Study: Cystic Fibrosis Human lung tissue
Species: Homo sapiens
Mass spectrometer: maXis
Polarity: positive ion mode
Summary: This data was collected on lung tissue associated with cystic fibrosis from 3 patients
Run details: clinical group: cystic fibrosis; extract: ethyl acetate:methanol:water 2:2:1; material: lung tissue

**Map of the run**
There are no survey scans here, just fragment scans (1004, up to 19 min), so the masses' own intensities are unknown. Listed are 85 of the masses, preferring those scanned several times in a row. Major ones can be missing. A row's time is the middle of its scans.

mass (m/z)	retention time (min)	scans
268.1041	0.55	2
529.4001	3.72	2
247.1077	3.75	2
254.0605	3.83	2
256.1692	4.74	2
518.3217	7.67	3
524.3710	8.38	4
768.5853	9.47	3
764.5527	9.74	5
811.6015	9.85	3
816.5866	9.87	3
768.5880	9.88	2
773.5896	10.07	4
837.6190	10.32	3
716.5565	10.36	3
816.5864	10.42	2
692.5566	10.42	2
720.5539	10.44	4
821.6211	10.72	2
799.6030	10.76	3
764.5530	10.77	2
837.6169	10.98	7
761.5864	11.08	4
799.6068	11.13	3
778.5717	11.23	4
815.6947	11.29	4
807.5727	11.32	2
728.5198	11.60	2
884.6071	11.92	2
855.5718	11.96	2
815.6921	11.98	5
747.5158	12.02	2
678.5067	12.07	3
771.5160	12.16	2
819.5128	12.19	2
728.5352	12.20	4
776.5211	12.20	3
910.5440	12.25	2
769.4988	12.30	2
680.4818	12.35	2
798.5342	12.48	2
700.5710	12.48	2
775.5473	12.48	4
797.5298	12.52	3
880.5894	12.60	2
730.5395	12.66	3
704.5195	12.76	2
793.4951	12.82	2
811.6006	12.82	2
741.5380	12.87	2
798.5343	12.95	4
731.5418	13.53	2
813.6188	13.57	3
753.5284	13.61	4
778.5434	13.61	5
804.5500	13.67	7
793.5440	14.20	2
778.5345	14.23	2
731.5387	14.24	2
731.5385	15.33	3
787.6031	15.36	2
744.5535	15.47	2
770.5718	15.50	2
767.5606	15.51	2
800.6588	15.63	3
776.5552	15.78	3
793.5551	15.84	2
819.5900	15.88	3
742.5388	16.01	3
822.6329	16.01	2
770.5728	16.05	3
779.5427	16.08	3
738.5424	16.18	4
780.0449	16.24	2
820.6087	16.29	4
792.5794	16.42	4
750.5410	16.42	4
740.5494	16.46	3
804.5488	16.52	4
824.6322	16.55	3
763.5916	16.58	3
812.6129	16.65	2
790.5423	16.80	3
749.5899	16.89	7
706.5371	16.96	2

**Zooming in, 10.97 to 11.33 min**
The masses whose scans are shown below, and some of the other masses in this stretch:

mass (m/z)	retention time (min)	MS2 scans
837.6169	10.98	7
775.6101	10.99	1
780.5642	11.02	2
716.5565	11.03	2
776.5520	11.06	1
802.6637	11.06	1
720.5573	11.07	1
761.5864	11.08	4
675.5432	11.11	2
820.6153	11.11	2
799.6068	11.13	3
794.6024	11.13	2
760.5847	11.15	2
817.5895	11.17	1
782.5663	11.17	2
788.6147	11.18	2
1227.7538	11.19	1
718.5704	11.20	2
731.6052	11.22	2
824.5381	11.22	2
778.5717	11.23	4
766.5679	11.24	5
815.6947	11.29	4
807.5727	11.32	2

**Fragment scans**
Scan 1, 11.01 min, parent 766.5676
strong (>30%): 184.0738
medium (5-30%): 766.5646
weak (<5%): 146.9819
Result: Best ion formula, uncertain: C44H81NO7P+. A better scan would help confirm this. Confidence 0.82.

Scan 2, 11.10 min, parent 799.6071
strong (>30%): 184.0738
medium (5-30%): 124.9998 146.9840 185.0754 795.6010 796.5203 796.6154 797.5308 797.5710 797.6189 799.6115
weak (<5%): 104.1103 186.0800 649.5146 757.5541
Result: Tentatively the lipid SM 39:5;O3 (C44H81N2O7P, [M+NH4]+). What was isolated is the M+1 isotope of that ion. Confidence 0.53.

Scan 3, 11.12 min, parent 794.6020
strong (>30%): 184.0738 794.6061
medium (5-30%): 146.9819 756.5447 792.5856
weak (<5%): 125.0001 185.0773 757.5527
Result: Likely formula C46H84NO7P ([M+H]+, ion C46H85NO7P+). Confidence 0.87. Class: Glycerophospholipids. A better scan would help confirm this.

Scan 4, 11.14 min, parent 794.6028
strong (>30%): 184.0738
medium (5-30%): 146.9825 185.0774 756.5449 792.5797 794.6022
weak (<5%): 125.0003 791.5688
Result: Best ion formula, uncertain: C46H85NO7P+. Confidence 0.63. Class: Glycerophospholipids.

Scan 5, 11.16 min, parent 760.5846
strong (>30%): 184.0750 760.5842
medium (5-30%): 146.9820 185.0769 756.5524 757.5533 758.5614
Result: Likely formula C42H82NO8P ([M+H]+, ion C42H83NO8P+). Confidence 0.97.

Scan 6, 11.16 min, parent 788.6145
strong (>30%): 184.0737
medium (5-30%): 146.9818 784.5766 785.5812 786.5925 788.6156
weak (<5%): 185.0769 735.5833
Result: Likely formula C44H86NO8P ([M+H]+, ion C44H87NO8P+). Confidence 0.93. Class: Glycerophospholipids.

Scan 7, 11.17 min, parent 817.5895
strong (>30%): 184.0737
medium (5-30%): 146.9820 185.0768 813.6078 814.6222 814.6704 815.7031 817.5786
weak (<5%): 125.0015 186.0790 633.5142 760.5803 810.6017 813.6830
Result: Best ion formula, uncertain: C46H84NNaO7P+. Confidence 0.75. Class: Glycerophospholipids. What was isolated is the M+1 isotope of that ion.

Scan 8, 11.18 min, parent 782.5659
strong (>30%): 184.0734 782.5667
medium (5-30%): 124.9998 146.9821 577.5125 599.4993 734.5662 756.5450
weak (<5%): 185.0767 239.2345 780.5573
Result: Composition C42H82NNaO8P+; not identified further. Confidence 0.97. Class: Glycerophospholipids.
Peak assignments: m/z 756.5450 C40H80NNaO8P+ (C2H2 lost) | m/z 782.5667 C42H82NNaO8P+ (precursor)

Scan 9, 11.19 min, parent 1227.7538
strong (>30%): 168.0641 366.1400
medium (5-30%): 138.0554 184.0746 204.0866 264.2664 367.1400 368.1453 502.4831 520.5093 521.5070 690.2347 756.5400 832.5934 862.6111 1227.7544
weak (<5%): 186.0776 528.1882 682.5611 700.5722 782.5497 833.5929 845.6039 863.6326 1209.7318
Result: [M+H]+ of C60H110N2O23; a weak lead is CCCCCCCCCCCCCC=CC(O)C(COC1OC(CO)C(OC2OC(CO)C(OC3OC(CO)C(O)C(O)C3NC(C)=O)C(OC3OC(CO)C(O)C(O)C3O)C2O)C(O)C1O)NC(=O)CCCCCCCCCCCCCCC or something close to it. Confidence 0.51.
Peak assignments: m/z 138.0554 C7H8NO2+ | m/z 168.0641 C8H10NO3+ | m/z 186.0776 C8H12NO4+ | m/z 204.0866 C8H14NO5+ | m/z 264.2664 C18H34N+ | m/z 366.1400 C14H24NO10+ | m/z 367.1400 C18H23O8+ | m/z 502.4831 C30H64NO4+ | m/z 862.6111 C42H88NO16+ | m/z 1227.7544 C60H111N2O23+ (precursor)

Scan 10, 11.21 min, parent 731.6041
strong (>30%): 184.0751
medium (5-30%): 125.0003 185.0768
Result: Composition C41H84N2O6P+; not identified further. Confidence 0.98. Class: Sphingolipids. A better scan would help confirm this.

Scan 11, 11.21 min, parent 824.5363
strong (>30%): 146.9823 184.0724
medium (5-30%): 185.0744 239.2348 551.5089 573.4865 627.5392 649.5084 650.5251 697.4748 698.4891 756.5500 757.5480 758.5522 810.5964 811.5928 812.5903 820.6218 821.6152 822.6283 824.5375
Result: Best ion formula, uncertain: C45H79NO10P+.

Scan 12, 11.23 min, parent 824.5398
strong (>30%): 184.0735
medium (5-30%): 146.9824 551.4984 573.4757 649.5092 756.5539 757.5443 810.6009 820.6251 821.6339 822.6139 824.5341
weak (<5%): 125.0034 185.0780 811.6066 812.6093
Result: Best ion formula, uncertain: C45H79NO10P+. Confidence 0.52.
Peak assignments: m/z 757.5443 C42H78O9P+ (C3HNO lost)

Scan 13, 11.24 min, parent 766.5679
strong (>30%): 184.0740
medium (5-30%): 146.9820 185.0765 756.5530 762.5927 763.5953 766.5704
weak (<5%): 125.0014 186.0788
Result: Composition C44H81NO7P+; not identified further. Confidence 0.91. Class: Glycerophospholipids. A better scan would help confirm this.

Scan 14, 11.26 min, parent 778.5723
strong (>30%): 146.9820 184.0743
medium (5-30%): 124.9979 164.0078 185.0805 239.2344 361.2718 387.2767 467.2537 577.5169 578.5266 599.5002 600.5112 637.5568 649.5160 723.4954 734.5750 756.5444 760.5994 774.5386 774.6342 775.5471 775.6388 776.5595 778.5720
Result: Best ion formula, uncertain: C45H81NO7P+. This ion alone may not settle the call. Confidence 0.63.
Peak assignments: m/z 361.2718 C23H37O3+ | m/z 467.2537 C25H40O6P+ | m/z 577.5169 C37H69O4+ | m/z 637.5568 C43H73O3+ | m/z 778.5720 C45H81NO7P+ (precursor)

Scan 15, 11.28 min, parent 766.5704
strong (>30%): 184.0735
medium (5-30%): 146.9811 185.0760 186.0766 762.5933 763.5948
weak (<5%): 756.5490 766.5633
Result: Composition C44H81NO7P+; not identified further. Confidence 0.96. Class: Glycerophospholipids. A better scan would help confirm this.

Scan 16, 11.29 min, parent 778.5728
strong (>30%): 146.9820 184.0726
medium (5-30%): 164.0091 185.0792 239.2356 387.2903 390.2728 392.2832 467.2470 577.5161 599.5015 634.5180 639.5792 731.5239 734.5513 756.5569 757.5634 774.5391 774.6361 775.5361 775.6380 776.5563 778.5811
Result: Best ion formula, uncertain: C45H81NO7P+. This ion alone may not settle the call. Confidence 0.58.
Peak assignments: m/z 239.2356 C16H31O+ | m/z 387.2903 C25H39O3+ | m/z 599.5015 C39H67O4+ | m/z 734.5513 C43H77NO6P+ (C2H4O lost) | m/z 778.5811 C45H81NO7P+ (precursor)

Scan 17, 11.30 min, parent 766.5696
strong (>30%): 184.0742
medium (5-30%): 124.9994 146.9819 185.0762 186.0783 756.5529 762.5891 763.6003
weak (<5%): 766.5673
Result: Composition C44H81NO7P+; not identified further. Confidence 0.95. Class: Glycerophospholipids. A better scan would help confirm this.

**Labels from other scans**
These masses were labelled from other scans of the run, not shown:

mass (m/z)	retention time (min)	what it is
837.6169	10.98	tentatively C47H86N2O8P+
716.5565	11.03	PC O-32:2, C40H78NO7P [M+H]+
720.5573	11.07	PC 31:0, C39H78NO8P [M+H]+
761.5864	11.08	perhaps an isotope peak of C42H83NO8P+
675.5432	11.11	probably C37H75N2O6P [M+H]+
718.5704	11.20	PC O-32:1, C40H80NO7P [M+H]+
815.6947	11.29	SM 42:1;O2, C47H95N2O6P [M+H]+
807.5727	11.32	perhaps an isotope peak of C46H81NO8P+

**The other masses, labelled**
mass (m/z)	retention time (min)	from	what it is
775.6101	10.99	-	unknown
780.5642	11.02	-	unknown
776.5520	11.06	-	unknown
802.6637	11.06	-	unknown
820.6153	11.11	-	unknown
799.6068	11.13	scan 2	perhaps an isotope peak of C44H85N3O7P+
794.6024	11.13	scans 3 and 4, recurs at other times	probably C46H84NO7P [M+H]+ (perhaps background, or a peak's tail)
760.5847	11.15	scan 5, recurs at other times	probably C42H82NO8P [M+H]+ (perhaps background, or a peak's tail)
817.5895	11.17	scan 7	perhaps an isotope peak of C46H84NNaO7P+
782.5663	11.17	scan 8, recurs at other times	C42H82NNaO8P+ (perhaps background, or a peak's tail)
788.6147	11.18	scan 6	probably C44H86NO8P [M+H]+
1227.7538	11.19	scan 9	tentatively CCCCCCCCCCCCCC=CC(O)C(COC1OC(CO)C(OC2OC(CO)C(OC3OC(CO)C(O)C(O)C3NC(C)=O)C(OC3OC(CO)C(O)C(O)C3O)C2O)C(O)C1O)NC(=O)CCCCCCCCCCCCCCC or an isomer, C60H110N2O23 [M+H]+
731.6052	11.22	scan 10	probably C41H84N2O6P+
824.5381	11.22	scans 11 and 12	tentatively C45H79NO10P+
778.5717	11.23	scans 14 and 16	tentatively C45H81NO7P+
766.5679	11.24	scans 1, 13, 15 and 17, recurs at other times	tentatively C44H81NO7P+ (perhaps background, or a peak's tail)